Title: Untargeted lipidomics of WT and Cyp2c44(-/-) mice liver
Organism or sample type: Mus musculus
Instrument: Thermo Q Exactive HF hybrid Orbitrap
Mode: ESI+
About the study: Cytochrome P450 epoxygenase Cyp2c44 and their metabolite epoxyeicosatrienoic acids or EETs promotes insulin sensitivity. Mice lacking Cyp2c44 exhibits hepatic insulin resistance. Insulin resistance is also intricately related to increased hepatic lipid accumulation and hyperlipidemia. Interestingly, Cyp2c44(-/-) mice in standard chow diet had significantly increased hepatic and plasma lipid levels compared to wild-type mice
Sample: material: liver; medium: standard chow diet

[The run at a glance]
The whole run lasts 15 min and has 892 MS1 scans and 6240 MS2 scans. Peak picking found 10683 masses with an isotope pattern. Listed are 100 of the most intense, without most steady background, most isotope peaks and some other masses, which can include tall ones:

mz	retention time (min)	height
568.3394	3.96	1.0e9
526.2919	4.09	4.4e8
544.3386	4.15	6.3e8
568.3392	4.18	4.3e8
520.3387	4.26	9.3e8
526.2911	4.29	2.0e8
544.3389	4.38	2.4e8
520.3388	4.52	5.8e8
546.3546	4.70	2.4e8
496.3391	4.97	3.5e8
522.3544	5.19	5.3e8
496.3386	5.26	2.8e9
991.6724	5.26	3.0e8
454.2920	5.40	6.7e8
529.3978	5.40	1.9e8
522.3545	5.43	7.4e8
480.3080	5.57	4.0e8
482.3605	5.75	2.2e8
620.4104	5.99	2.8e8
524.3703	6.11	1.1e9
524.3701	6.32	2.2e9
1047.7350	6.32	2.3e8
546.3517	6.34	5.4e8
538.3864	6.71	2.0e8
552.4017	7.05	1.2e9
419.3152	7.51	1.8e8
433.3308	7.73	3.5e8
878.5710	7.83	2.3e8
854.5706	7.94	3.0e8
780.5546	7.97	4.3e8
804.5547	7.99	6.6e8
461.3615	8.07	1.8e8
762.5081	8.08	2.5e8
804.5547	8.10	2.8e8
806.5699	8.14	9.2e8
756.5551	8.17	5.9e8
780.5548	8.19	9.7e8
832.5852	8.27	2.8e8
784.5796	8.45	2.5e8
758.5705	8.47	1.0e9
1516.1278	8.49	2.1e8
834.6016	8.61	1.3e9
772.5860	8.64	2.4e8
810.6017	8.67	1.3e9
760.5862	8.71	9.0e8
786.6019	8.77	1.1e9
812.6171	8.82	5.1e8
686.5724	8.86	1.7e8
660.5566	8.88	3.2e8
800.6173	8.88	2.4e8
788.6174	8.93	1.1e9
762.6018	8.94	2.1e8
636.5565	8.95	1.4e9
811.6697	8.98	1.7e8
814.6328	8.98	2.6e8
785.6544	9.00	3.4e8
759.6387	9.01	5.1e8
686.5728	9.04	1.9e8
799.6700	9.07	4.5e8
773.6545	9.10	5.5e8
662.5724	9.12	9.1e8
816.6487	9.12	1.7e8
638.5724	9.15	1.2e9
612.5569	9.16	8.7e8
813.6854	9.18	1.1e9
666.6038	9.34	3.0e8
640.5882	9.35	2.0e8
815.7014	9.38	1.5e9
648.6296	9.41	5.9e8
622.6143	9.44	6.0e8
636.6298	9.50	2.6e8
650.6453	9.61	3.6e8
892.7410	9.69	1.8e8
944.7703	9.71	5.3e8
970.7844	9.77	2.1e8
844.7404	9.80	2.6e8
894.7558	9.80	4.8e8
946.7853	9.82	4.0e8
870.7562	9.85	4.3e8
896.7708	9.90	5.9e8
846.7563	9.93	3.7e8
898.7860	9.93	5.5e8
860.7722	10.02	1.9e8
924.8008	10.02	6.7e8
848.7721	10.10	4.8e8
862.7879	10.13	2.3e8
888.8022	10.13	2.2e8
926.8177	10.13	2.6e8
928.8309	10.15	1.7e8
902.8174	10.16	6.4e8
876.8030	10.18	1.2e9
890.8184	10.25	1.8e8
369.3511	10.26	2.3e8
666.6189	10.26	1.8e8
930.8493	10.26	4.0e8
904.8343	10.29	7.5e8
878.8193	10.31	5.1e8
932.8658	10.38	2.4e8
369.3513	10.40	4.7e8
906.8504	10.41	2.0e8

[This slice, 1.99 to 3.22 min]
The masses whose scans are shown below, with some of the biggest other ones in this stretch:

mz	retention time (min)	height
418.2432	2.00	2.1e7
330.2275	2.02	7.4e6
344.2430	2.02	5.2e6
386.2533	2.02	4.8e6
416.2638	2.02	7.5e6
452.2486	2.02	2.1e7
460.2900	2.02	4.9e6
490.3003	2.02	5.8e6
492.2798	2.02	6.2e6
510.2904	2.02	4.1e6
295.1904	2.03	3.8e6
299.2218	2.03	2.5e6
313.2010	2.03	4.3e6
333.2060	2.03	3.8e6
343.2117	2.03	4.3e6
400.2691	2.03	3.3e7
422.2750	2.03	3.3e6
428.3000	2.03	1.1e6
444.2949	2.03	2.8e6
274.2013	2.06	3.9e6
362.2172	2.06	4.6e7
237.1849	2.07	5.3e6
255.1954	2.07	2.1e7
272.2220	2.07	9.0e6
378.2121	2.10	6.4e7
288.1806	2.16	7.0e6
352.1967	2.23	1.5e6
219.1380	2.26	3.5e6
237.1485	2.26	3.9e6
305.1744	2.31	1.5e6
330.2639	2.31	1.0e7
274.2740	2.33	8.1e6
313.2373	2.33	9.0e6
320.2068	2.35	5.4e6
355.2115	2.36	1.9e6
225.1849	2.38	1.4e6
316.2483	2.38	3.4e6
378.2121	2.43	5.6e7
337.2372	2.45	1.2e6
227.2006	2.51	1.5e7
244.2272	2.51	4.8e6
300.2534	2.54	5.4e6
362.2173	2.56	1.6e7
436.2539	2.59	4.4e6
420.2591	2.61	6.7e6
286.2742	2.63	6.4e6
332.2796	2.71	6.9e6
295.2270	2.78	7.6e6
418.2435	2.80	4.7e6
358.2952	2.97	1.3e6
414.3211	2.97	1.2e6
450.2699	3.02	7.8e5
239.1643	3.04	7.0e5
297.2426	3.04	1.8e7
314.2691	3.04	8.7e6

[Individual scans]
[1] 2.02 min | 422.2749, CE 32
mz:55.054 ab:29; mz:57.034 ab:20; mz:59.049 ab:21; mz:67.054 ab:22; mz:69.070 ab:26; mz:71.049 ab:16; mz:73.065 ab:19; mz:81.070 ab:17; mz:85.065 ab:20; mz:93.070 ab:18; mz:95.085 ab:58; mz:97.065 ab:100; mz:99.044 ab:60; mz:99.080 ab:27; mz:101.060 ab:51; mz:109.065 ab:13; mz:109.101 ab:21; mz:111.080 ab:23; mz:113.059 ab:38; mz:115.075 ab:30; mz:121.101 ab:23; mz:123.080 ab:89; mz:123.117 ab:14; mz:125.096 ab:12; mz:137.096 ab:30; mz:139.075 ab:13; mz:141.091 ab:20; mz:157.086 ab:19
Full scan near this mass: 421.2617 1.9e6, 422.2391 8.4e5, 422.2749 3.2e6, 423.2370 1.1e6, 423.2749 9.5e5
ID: Ion C20H40NO8+, likely [M+NH4]+ of C20H36O8; structure open. (p = 0.74).
Peak formulas, by exact mass: 55.054 = C4H7+; 57.034 = C3H5O+; 59.049 = C3H7O+; 67.054 = C5H7+; 69.070 = C5H9+; 71.049 = C4H7O+; 73.065 = C4H9O+; 81.070 = C6H9+; 85.065 = C5H9O+; 93.070 = C7H9+; 95.085 = C7H11+; 97.065 = C6H9O+; 99.044 = C5H7O2+; 99.080 = C6H11O+; 101.060 = C5H9O2+; 109.065 = C7H9O+; 109.101 = C8H13+; 111.080 = C7H11O+; 113.059 = C6H9O2+; 115.075 = C6H11O2+; 125.096 = C8H13O+; 137.096 = C9H13O+; 139.075 = C8H11O2+; 141.091 = C8H13O2+; 157.086 = C8H13O3+

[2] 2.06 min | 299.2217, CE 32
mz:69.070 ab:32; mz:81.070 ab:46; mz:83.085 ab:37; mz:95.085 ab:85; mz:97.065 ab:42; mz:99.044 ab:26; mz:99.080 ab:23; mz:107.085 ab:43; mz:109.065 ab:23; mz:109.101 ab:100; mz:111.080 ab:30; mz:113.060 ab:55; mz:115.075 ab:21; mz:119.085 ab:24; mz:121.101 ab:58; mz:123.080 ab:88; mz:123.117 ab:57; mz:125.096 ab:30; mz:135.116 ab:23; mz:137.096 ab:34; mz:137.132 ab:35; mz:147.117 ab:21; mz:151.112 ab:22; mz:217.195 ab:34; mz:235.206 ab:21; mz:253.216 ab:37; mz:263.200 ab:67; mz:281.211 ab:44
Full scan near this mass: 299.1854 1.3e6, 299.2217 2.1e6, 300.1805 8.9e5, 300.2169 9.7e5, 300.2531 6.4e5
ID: Ion C17H31O4+, likely [M+H]+ of C17H30O4; structure open. (p = 0.84).
Peak formulas, by exact mass: 69.070 = C5H9+; 81.070 = C6H9+; 83.085 = C6H11+; 95.085 = C7H11+; 97.065 = C6H9O+; 99.044 = C5H7O2+; 99.080 = C6H11O+; 107.085 = C8H11+; 109.065 = C7H9O+; 109.101 = C8H13+; 111.080 = C7H11O+; 113.060 = C6H9O2+; 115.075 = C6H11O2+; 119.085 = C9H11+; 125.096 = C8H13O+; 135.116 = C10H15+; 137.096 = C9H13O+; 137.132 = C10H17+; 147.117 = C11H15+; 151.112 = C10H15O+; 217.195 = C16H25+; 235.206 = C16H27O+ (loss of CH2O2 + H2O); 253.216 = C16H29O2+ (loss of CH2O2); 263.200 = C17H27O2+ (loss of 2 H2O); 281.211 = C17H29O3+ (loss of H2O)

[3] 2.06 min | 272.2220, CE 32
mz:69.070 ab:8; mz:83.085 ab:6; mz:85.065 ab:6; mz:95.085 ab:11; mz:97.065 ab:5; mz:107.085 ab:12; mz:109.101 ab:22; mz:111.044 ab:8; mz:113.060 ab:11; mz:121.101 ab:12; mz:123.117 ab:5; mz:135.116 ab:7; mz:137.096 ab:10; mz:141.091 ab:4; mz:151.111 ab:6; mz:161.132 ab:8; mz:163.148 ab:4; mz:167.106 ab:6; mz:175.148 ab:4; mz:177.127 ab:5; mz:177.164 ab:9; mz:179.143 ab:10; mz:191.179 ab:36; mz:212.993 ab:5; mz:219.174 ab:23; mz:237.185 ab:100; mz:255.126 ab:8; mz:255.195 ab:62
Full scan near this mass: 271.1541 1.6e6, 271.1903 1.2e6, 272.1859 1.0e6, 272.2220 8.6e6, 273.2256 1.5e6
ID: Composition C15H30NO3+; not identified further. (p = 1.00).
Peak formulas, by exact mass: 69.070 = C5H9+; 83.085 = C6H11+; 85.065 = C5H9O+; 95.085 = C7H11+; 97.065 = C6H9O+; 107.085 = C8H11+; 109.101 = C8H13+; 111.044 = C6H7O2+; 113.060 = C6H9O2+; 135.116 = C10H15+; 137.096 = C9H13O+; 141.091 = C8H13O2+; 161.132 = C12H17+; 163.148 = C12H19+; 175.148 = C13H19+; 177.127 = C12H17O+; 177.164 = C13H21+; 179.143 = C12H19O+; 191.179 = C14H23+; 219.174 = C15H23O+ (loss of 2 H2O + NH3); 237.185 = C15H25O2+ (loss of H2O + NH3); 255.195 = C15H27O3+ (loss of NH3)

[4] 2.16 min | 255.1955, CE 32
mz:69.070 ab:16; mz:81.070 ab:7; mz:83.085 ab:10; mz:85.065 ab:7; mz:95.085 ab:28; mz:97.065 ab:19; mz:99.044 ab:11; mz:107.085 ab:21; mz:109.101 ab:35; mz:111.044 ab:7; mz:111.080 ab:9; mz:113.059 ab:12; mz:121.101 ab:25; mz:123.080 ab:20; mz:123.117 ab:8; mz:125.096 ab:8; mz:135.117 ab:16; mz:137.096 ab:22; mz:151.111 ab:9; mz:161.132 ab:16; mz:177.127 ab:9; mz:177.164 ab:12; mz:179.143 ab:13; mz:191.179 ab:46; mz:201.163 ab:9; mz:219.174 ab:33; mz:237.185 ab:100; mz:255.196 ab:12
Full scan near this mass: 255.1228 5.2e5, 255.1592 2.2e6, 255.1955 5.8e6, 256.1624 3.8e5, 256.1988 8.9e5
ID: Elutes with scan 3, and the two masses fit one molecule, C15H26O3, as [M+NH4]+ there and [M+H]+ here. The ion is then C15H27O3+.
Peak formulas, by exact mass: 69.070 = C5H9+; 81.070 = C6H9+; 83.085 = C6H11+; 85.065 = C5H9O+; 95.085 = C7H11+; 97.065 = C6H9O+; 99.044 = C5H7O2+; 107.085 = C8H11+; 109.101 = C8H13+; 111.044 = C6H7O2+; 111.080 = C7H11O+; 113.059 = C6H9O2+; 125.096 = C8H13O+; 135.117 = C10H15+; 137.096 = C9H13O+; 151.111 = C10H15O+; 161.132 = C12H17+; 177.127 = C12H17O+; 177.164 = C13H21+ (loss of C2H6O3); 179.143 = C12H19O+ (loss of C3H8O2); 191.179 = C14H23+ (loss of CH2O2 + H2O); 201.163 = C15H21+ (loss of 3 H2O); 219.174 = C15H23O+ (loss of 2 H2O); 237.185 = C15H25O2+ (loss of H2O); 255.196 = C15H27O3+ (precursor)

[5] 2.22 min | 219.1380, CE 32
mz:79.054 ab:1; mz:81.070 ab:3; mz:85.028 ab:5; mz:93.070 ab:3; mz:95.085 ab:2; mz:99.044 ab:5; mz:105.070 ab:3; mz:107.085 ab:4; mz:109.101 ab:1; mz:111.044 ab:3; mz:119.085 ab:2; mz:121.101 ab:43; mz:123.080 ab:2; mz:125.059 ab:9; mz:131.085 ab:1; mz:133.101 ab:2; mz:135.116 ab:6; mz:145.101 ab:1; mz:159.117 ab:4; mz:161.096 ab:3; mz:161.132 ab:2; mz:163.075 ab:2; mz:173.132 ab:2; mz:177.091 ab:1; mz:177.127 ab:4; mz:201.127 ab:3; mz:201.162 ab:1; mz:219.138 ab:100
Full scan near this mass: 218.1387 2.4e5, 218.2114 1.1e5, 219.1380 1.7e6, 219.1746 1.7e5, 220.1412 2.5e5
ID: Composition C14H19O2+; not identified further. (p = 1.00).
Peak formulas, by exact mass: 81.070 = C6H9+; 85.028 = C4H5O2+; 93.070 = C7H9+; 95.085 = C7H11+; 99.044 = C5H7O2+; 105.070 = C8H9+; 107.085 = C8H11+; 111.044 = C6H7O2+; 119.085 = C9H11+; 125.059 = C7H9O2+ (loss of C7H10); 133.101 = C10H13+ (loss of C4H6O2); 135.116 = C10H15+ (loss of C4H4O2); 159.117 = C12H15+ (loss of C2H4O2); 161.096 = C11H13O+ (loss of C3H6O); 161.132 = C12H17+ (loss of C2H2O2); 163.075 = C10H11O2+ (loss of C4H8); 177.127 = C12H17O+ (loss of C2H2O); 201.127 = C14H17O+ (loss of H2O); 219.138 = C14H19O2+ (precursor)

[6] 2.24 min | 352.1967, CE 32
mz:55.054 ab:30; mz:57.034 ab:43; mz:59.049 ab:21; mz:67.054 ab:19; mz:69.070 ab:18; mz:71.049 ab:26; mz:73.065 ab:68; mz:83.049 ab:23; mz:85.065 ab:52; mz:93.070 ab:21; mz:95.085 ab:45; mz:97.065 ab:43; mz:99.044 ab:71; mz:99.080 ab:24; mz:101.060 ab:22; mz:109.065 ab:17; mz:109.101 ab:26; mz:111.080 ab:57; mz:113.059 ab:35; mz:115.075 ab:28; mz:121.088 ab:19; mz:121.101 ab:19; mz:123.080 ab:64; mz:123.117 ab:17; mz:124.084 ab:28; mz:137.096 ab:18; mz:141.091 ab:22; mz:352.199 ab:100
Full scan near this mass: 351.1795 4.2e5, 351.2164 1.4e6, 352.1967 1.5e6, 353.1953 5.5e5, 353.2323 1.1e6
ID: Composition C15H30NO8+; not identified further. Another ion of the same compound would help confirm this. (p = 0.92).
Peak formulas, by exact mass: 55.054 = C4H7+; 57.034 = C3H5O+; 59.049 = C3H7O+; 67.054 = C5H7+; 69.070 = C5H9+; 71.049 = C4H7O+; 73.065 = C4H9O+; 83.049 = C5H7O+; 85.065 = C5H9O+; 93.070 = C7H9+; 95.085 = C7H11+; 97.065 = C6H9O+; 99.044 = C5H7O2+; 99.080 = C6H11O+; 101.060 = C5H9O2+; 109.065 = C7H9O+; 109.101 = C8H13+; 111.080 = C7H11O+; 113.059 = C6H9O2+; 115.075 = C6H11O2+; 137.096 = C9H13O+; 141.091 = C8H13O2+; 352.199 = C15H30NO8+ (precursor)

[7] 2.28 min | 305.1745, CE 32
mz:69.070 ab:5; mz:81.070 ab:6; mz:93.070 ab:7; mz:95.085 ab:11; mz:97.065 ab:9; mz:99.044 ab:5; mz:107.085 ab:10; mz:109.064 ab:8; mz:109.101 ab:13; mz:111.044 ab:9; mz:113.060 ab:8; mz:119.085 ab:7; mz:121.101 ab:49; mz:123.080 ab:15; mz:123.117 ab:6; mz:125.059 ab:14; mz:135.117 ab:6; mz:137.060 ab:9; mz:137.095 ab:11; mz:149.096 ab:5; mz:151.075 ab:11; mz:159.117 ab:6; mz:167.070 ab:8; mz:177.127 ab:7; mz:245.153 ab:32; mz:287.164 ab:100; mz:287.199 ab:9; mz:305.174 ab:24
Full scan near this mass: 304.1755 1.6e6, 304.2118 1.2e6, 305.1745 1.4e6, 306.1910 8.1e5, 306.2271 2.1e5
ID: Best ion formula, uncertain: C18H25O4+. (p = 0.79).
Peak formulas, by exact mass: 69.070 = C5H9+; 81.070 = C6H9+; 93.070 = C7H9+; 95.085 = C7H11+; 97.065 = C6H9O+; 99.044 = C5H7O2+; 107.085 = C8H11+; 109.064 = C7H9O+; 109.101 = C8H13+; 111.044 = C6H7O2+; 113.060 = C6H9O2+; 119.085 = C9H11+; 125.059 = C7H9O2+; 135.117 = C10H15+; 137.060 = C8H9O2+; 137.095 = C9H13O+; 149.096 = C10H13O+; 151.075 = C9H11O2+; 159.117 = C12H15+; 167.070 = C9H11O3+; 177.127 = C12H17O+; 245.153 = C16H21O2+ (loss of C2H4O2); 287.164 = C18H23O3+ (loss of H2O); 305.174 = C18H25O4+ (precursor)

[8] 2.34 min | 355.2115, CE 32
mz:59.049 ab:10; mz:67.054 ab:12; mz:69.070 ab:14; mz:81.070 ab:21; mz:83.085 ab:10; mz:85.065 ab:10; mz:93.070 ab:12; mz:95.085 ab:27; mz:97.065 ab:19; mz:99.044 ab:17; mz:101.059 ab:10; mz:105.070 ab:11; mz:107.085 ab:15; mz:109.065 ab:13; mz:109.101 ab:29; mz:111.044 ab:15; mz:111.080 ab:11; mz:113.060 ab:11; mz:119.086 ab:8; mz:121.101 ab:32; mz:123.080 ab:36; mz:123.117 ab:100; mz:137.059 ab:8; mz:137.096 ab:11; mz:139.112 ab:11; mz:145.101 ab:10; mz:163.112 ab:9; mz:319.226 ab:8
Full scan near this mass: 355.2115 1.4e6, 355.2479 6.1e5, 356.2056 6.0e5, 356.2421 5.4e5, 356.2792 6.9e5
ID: Composition C19H31O6+; not identified further. (p = 0.98).
Peak formulas, by exact mass: 59.049 = C3H7O+; 67.054 = C5H7+; 69.070 = C5H9+; 81.070 = C6H9+; 83.085 = C6H11+; 85.065 = C5H9O+; 93.070 = C7H9+; 95.085 = C7H11+; 97.065 = C6H9O+; 99.044 = C5H7O2+; 101.059 = C5H9O2+; 105.070 = C8H9+; 107.085 = C8H11+; 109.065 = C7H9O+; 109.101 = C8H13+; 111.044 = C6H7O2+; 111.080 = C7H11O+; 113.060 = C6H9O2+; 119.086 = C9H11+; 137.059 = C8H9O2+; 137.096 = C9H13O+; 139.112 = C9H15O+; 145.101 = C11H13+; 163.112 = C11H15O+

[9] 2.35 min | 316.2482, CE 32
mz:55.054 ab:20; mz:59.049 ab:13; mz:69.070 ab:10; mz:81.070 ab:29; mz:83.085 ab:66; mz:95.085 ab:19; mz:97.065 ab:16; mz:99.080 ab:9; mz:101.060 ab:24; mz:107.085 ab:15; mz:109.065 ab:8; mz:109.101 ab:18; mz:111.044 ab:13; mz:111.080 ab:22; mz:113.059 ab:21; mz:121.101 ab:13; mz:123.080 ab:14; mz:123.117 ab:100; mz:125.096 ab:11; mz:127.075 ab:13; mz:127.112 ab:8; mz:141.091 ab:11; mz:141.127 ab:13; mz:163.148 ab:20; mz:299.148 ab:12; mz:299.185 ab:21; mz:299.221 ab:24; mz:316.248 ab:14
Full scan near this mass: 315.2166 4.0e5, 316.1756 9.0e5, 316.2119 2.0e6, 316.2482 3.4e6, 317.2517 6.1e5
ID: Composition C17H34NO4+; not identified further. (p = 1.00).
Peak formulas, by exact mass: 55.054 = C4H7+; 59.049 = C3H7O+; 69.070 = C5H9+; 81.070 = C6H9+; 83.085 = C6H11+; 95.085 = C7H11+; 97.065 = C6H9O+; 99.080 = C6H11O+; 101.060 = C5H9O2+; 107.085 = C8H11+; 109.065 = C7H9O+; 109.101 = C8H13+; 111.044 = C6H7O2+; 111.080 = C7H11O+; 113.059 = C6H9O2+; 125.096 = C8H13O+; 127.075 = C7H11O2+; 127.112 = C8H15O+; 141.091 = C8H13O2+; 141.127 = C9H17O+; 163.148 = C12H19+; 299.221 = C17H31O4+ (loss of NH3); 316.248 = C17H34NO4+ (precursor)

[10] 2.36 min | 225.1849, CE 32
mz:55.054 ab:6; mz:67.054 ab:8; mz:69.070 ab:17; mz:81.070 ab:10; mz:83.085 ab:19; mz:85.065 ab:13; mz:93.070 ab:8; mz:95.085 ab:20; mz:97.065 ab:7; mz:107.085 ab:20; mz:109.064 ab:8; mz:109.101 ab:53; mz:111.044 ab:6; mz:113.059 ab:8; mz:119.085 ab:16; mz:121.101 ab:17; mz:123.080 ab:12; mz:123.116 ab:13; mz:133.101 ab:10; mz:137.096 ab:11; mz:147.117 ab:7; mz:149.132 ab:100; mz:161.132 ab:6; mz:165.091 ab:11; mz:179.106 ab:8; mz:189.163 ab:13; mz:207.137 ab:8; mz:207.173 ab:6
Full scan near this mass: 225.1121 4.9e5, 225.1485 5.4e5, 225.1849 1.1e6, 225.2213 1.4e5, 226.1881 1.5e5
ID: Composition C14H25O2+; not identified further. (p = 1.00).
Peak formulas, by exact mass: 55.054 = C4H7+; 67.054 = C5H7+; 69.070 = C5H9+; 81.070 = C6H9+; 83.085 = C6H11+; 85.065 = C5H9O+; 93.070 = C7H9+; 95.085 = C7H11+; 97.065 = C6H9O+; 107.085 = C8H11+; 109.064 = C7H9O+; 109.101 = C8H13+; 111.044 = C6H7O2+; 113.059 = C6H9O2+; 119.085 = C9H11+; 137.096 = C9H13O+ (loss of C5H12O); 147.117 = C11H15+; 149.132 = C11H17+ (loss of C3H8O2); 161.132 = C12H17+; 189.163 = C14H21+ (loss of 2 H2O); 207.173 = C14H23O+ (loss of H2O)

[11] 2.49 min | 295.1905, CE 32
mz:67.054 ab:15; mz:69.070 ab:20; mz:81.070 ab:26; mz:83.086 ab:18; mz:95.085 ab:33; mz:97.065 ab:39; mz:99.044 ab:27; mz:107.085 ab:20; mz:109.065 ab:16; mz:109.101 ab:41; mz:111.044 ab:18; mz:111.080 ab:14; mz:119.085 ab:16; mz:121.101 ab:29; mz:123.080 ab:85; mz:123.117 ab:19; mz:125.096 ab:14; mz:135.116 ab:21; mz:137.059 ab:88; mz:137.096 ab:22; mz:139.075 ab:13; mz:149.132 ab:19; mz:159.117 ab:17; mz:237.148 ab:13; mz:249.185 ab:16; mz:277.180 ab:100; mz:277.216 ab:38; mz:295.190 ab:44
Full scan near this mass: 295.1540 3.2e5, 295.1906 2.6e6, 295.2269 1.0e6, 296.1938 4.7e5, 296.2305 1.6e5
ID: Composition C17H27O4+; not identified further. (p = 0.98).
Peak formulas, by exact mass: 67.054 = C5H7+; 69.070 = C5H9+; 81.070 = C6H9+; 83.086 = C6H11+; 95.085 = C7H11+; 97.065 = C6H9O+; 99.044 = C5H7O2+; 107.085 = C8H11+; 109.065 = C7H9O+; 109.101 = C8H13+; 111.044 = C6H7O2+; 111.080 = C7H11O+; 119.085 = C9H11+; 125.096 = C8H13O+; 135.116 = C10H15+; 137.059 = C8H9O2+; 137.096 = C9H13O+; 139.075 = C8H11O2+; 149.132 = C11H17+; 159.117 = C12H15+; 237.148 = C14H21O3+ (loss of C3H6O); 249.185 = C16H25O2+ (loss of CH2O2); 277.180 = C17H25O3+ (loss of H2O); 295.190 = C17H27O4+ (precursor)

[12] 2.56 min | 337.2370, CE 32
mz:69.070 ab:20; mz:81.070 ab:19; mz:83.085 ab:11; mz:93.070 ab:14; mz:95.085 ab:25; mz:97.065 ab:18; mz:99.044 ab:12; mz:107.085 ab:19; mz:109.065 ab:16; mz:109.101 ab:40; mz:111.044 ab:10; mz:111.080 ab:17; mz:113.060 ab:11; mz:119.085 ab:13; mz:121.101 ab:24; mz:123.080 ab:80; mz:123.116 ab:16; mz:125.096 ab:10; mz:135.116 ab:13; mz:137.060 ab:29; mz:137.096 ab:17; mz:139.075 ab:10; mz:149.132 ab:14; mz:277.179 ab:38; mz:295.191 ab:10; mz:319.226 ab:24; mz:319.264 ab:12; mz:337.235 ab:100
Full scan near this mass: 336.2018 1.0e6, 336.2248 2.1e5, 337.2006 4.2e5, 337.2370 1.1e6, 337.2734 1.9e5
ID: Composition C20H33O4+; not identified further. (p = 1.00).
Peak formulas, by exact mass: 69.070 = C5H9+; 81.070 = C6H9+; 83.085 = C6H11+; 93.070 = C7H9+; 95.085 = C7H11+; 97.065 = C6H9O+; 99.044 = C5H7O2+; 107.085 = C8H11+; 109.065 = C7H9O+; 109.101 = C8H13+; 111.044 = C6H7O2+; 111.080 = C7H11O+; 113.060 = C6H9O2+; 119.085 = C9H11+; 125.096 = C8H13O+; 135.116 = C10H15+; 137.060 = C8H9O2+; 137.096 = C9H13O+; 139.075 = C8H11O2+; 149.132 = C11H17+; 277.179 = C17H25O3+ (loss of C3H8O); 295.191 = C17H27O4+ (loss of C3H6); 319.226 = C20H31O3+ (loss of H2O); 337.235 = C20H33O4+ (precursor)

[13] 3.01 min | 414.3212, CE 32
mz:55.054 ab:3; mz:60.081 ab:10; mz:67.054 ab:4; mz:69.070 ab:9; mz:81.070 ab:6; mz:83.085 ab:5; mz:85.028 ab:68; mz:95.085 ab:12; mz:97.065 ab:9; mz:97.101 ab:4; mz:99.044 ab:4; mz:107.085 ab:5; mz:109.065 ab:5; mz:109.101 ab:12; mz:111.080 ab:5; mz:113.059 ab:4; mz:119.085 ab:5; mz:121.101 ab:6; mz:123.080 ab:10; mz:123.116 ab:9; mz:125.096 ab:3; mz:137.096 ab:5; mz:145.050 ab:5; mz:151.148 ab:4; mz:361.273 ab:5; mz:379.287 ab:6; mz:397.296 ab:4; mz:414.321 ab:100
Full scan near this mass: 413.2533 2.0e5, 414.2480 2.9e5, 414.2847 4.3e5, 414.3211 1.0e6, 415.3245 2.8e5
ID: acylcarnitine; CAR 16:1;O; C23H43NO5; [M+H]+.
Peak formulas, by exact mass: 55.054 = C4H7+; 60.081 = C3H10N+; 67.054 = C5H7+; 69.070 = C5H9+; 81.070 = C6H9+; 83.085 = C6H11+; 85.028 = C4H5O2+; 95.085 = C7H11+; 97.065 = C6H9O+; 97.101 = C7H13+; 99.044 = C5H7O2+; 107.085 = C8H11+; 109.065 = C7H9O+; 109.101 = C8H13+; 111.080 = C7H11O+; 113.059 = C6H9O2+; 119.085 = C9H11+; 125.096 = C8H13O+; 137.096 = C9H13O+; 145.050 = C6H9O4+; 151.148 = C11H19+; 361.273 = C23H37O3+ (loss of 2 H2O + NH3); 397.296 = C23H41O5+ (loss of NH3); 414.321 = C23H44NO5+ (precursor)

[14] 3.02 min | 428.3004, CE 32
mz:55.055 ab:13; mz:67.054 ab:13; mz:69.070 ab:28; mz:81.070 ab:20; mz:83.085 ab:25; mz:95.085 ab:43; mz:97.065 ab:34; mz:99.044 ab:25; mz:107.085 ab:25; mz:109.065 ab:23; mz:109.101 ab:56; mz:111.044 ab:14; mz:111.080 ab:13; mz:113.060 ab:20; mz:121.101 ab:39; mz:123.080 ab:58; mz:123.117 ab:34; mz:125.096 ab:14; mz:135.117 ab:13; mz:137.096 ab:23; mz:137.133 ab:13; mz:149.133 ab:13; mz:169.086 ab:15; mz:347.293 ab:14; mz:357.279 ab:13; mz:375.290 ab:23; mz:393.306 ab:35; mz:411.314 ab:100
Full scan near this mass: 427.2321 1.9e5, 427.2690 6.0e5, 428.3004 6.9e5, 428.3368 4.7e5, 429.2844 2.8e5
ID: Best ion formula, uncertain: C23H42NO6+. This spectrum alone may not be enough to confirm it. (p = 0.82) The spectrum may be mixed.
Peak formulas, by exact mass: 55.055 = C4H7+; 67.054 = C5H7+; 69.070 = C5H9+; 81.070 = C6H9+; 83.085 = C6H11+; 95.085 = C7H11+; 97.065 = C6H9O+; 99.044 = C5H7O2+; 107.085 = C8H11+; 109.065 = C7H9O+; 109.101 = C8H13+; 111.044 = C6H7O2+; 111.080 = C7H11O+; 113.060 = C6H9O2+; 125.096 = C8H13O+; 135.117 = C10H15+; 137.096 = C9H13O+; 137.133 = C10H17+; 149.133 = C11H17+; 169.086 = C9H13O3+

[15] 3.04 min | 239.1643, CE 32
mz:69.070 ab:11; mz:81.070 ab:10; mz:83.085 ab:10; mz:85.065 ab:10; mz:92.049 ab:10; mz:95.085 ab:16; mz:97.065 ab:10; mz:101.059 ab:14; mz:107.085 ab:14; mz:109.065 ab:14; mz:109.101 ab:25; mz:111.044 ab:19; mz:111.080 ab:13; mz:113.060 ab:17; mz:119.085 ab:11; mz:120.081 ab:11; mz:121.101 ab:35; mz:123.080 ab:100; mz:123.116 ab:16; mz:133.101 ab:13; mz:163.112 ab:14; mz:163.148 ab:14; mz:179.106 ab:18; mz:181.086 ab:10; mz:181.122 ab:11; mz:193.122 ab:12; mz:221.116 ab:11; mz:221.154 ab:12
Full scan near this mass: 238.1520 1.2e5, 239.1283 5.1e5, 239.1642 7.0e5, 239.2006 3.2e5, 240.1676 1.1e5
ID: Ranked ion formulas (unconfirmed): C14H23O3+, score 0.95. Assuming C14H23O3+: fragment formulas: 221.154 C14H21O2+, 193.122 C12H17O2+, 181.122 C11H17O2+, 181.086 C10H13O3+, 179.106 C11H15O2+, 163.148 C12H19+, 163.112 C11H15O+, 133.101 C10H13+, 119.085 C9H11+, 113.060 C6H9O2+, 111.080 C7H11O+, 111.044 C6H7O2+, 109.101 C8H13+, 109.065 C7H9O+, 107.085 C8H11+, 101.059 C5H9O2+, 97.065 C6H9O+, 95.085 C7H11+, 85.065 C5H9O+, 83.085 C6H11+, 81.070 C6H9+, 69.070 C5H9+. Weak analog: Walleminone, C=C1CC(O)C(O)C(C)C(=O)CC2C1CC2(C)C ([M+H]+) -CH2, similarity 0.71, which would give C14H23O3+. The spectrum may be mixed.

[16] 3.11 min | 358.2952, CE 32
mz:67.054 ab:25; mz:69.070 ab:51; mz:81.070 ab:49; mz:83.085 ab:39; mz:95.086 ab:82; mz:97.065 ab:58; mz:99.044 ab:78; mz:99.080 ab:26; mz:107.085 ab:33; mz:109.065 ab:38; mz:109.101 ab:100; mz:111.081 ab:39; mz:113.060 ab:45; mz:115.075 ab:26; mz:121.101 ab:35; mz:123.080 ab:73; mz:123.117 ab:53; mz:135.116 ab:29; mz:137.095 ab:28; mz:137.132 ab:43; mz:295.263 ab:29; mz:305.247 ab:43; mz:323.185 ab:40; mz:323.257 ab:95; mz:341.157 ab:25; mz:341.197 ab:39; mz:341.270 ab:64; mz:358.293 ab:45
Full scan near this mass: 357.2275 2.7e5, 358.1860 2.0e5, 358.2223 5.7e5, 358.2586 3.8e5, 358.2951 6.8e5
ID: Ion C20H40NO4+, likely [M+NH4]+ of C20H36O4; structure open. (p = 0.89) The spectrum may be mixed.
Peak formulas, by exact mass: 67.054 = C5H7+; 69.070 = C5H9+; 81.070 = C6H9+; 83.085 = C6H11+; 95.086 = C7H11+; 97.065 = C6H9O+; 99.044 = C5H7O2+; 99.080 = C6H11O+; 107.085 = C8H11+; 109.065 = C7H9O+; 109.101 = C8H13+; 111.081 = C7H11O+; 113.060 = C6H9O2+; 115.075 = C6H11O2+; 135.116 = C10H15+; 137.095 = C9H13O+; 137.132 = C10H17+; 295.263 = C19H35O2+ (loss of CH5NO2); 305.247 = C20H33O2+ (loss of 2 H2O + NH3); 323.257 = C20H35O3+ (loss of H2O + NH3); 341.270 = C20H37O4+ (loss of NH3); 358.293 = C20H40NO4+ (precursor)

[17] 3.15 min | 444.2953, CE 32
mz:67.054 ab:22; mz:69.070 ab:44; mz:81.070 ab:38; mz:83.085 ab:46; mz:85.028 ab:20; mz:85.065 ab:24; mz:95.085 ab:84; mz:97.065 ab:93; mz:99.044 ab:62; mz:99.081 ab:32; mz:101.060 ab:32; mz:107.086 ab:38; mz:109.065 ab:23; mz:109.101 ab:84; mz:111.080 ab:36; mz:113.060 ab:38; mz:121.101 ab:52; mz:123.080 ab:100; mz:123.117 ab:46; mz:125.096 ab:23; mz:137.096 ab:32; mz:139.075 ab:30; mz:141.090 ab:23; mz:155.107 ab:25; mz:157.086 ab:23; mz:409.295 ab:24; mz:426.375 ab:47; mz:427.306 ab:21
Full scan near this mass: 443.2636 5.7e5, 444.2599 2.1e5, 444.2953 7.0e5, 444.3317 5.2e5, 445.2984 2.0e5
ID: Ion C23H42NO7+, likely [M+NH4]+ of C23H38O7; structure open. (p = 0.81) The spectrum may be mixed.
Peak formulas, by exact mass: 67.054 = C5H7+; 69.070 = C5H9+; 81.070 = C6H9+; 83.085 = C6H11+; 85.028 = C4H5O2+; 85.065 = C5H9O+; 95.085 = C7H11+; 97.065 = C6H9O+; 99.044 = C5H7O2+; 99.081 = C6H11O+; 101.060 = C5H9O2+; 107.086 = C8H11+; 109.065 = C7H9O+; 109.101 = C8H13+; 111.080 = C7H11O+; 113.060 = C6H9O2+; 125.096 = C8H13O+; 137.096 = C9H13O+; 139.075 = C8H11O2+; 141.090 = C8H13O2+; 155.107 = C9H15O2+; 157.086 = C8H13O3+

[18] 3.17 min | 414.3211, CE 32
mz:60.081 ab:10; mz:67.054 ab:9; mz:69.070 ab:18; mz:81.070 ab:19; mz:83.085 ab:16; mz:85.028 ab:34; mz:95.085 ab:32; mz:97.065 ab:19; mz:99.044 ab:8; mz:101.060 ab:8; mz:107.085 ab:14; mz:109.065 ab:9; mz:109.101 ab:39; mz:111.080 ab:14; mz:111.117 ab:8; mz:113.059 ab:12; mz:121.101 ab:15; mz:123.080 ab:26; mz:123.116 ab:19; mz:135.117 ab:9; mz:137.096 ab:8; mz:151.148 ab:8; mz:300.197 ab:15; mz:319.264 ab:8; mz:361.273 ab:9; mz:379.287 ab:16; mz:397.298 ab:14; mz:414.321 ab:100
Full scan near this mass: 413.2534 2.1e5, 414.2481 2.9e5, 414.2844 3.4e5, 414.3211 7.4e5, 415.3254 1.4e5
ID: Best ion formula, uncertain: C23H44NO5+. (p = 0.70) The spectrum may be mixed.
Peak formulas, by exact mass: 67.054 = C5H7+; 69.070 = C5H9+; 81.070 = C6H9+; 83.085 = C6H11+; 85.028 = C4H5O2+; 95.085 = C7H11+; 97.065 = C6H9O+; 99.044 = C5H7O2+; 101.060 = C5H9O2+; 107.085 = C8H11+; 109.065 = C7H9O+; 109.101 = C8H13+; 111.080 = C7H11O+; 111.117 = C8H15+; 113.059 = C6H9O2+; 135.117 = C10H15+; 137.096 = C9H13O+; 151.148 = C11H19+; 319.264 = C21H35O2+; 361.273 = C23H37O3+ (loss of 2 H2O + NH3); 414.321 = C23H44NO5+ (precursor)

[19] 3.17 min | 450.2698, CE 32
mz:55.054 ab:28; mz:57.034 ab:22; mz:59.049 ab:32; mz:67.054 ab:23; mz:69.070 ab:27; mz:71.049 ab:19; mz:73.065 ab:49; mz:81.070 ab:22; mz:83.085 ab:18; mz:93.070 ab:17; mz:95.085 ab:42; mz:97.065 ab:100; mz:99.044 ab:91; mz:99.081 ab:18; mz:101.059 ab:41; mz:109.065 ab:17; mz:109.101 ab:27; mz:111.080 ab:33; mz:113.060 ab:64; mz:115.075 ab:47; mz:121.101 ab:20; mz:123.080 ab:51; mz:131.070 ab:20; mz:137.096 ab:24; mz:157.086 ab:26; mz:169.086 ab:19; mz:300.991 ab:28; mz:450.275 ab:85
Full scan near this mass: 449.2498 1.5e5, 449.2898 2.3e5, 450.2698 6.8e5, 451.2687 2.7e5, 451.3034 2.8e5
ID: By mass alone: 157.086 C8H13O3+, 137.096 C9H13O+, 131.070 C6H11O3+, 109.101 C8H13+, 109.065 C7H9O+, 99.081 C6H11O+, 95.085 C7H11+, 93.070 C7H9+, 83.085 C6H11+, 81.070 C6H9+, 69.070 C5H9+, 67.054 C5H7+, 59.049 C3H7O+, 57.034 C3H5O+, 55.054 C4H7+. Ranked ion formulas (unconfirmed): C21H40NO9+, score 0.42. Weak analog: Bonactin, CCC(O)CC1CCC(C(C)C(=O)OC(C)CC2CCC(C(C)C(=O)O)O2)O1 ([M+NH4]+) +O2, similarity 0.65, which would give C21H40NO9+.

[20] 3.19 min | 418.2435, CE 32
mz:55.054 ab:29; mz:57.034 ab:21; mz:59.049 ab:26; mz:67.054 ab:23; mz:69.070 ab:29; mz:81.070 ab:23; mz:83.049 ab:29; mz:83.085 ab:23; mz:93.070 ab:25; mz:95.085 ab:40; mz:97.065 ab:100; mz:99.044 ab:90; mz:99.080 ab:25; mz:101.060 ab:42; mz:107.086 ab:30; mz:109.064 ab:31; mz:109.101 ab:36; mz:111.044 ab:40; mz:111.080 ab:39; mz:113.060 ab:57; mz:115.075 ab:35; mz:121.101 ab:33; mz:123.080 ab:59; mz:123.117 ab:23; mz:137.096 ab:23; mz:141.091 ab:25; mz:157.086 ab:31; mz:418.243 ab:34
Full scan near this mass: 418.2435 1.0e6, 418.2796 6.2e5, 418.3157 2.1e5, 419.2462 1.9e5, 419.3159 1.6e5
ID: Best ion formula, uncertain: C20H36NO8+. (p = 0.77).
Peak formulas, by exact mass: 55.054 = C4H7+; 57.034 = C3H5O+; 59.049 = C3H7O+; 67.054 = C5H7+; 69.070 = C5H9+; 81.070 = C6H9+; 83.049 = C5H7O+; 83.085 = C6H11+; 93.070 = C7H9+; 95.085 = C7H11+; 97.065 = C6H9O+; 99.044 = C5H7O2+; 99.080 = C6H11O+; 101.060 = C5H9O2+; 107.086 = C8H11+; 109.064 = C7H9O+; 109.101 = C8H13+; 111.044 = C6H7O2+; 111.080 = C7H11O+; 113.060 = C6H9O2+; 115.075 = C6H11O2+; 137.096 = C9H13O+; 141.091 = C8H13O2+; 157.086 = C8H13O3+; 418.243 = C20H36NO8+ (precursor)

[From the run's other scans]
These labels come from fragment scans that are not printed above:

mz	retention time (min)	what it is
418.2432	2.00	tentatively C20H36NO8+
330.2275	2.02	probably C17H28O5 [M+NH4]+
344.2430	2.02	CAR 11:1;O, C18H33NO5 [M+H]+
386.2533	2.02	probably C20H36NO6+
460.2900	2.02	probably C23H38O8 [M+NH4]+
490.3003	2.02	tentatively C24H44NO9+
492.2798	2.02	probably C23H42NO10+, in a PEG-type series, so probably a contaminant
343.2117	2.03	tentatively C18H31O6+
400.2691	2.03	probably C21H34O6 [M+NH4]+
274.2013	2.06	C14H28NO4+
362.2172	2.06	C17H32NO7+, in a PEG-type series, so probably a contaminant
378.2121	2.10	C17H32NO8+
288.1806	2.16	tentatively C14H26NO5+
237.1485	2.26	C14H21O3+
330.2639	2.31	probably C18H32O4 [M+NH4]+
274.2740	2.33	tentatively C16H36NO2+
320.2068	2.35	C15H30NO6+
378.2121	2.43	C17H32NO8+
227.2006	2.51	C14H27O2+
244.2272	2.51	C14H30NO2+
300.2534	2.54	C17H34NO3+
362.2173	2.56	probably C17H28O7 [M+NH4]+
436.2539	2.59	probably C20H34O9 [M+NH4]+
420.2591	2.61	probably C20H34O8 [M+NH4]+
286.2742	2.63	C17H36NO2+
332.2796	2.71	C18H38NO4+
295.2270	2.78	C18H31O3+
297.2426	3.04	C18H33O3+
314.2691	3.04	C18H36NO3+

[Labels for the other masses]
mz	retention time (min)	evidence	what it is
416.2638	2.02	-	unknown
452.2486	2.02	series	likely an ethoxylated polymer, one of a series with steps of C2H4O
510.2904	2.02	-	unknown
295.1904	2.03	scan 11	C17H27O4+
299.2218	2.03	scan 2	probably C17H30O4 [M+H]+
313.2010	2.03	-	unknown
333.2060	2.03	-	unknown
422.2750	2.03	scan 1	probably C20H36O8 [M+NH4]+
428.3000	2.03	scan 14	tentatively C23H42NO6+ (the spectrum may be mixed)
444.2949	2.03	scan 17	probably C23H38O7 [M+NH4]+ (the spectrum may be mixed)
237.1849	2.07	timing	probably [M+H-H2O]+ of the molecule that gives 255.1954 (C15H26O3)
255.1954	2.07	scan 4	C15H27O3+, which with 272.2220 and 237.1849 fits [M+H]+ of C15H26O3
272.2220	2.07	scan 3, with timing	probably [M+NH4]+ of the molecule that gives 255.1954 (C15H26O3)
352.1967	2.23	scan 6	probably C15H30NO8+
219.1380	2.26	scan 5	C14H19O2+
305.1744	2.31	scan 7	tentatively C18H25O4+
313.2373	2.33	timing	probably [M+H]+ of the molecule that gives 330.2639 (C18H32O4)
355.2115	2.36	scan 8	C19H31O6+
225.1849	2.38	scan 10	C14H25O2+
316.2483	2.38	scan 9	C17H34NO4+
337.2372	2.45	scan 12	C20H33O4+
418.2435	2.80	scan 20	tentatively C20H36NO8+
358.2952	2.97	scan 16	probably C20H36O4 [M+NH4]+ (the spectrum may be mixed)
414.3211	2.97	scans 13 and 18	CAR 16:1;O, C23H43NO5 [M+H]+
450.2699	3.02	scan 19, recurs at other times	unknown (perhaps background, or a peak's tail)
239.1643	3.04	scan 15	unknown

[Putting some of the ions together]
- At 2.07 min, 3 masses probably come from one molecule, C15H26O3: 255.1954 [M+H]+, 272.2220 [M+NH4]+ and 237.1849 [M+H-H2O]+.
- At 2.31 min, 2 masses probably come from one molecule, C18H32O4: 330.2639 [M+NH4]+ and 313.2373 [M+H]+.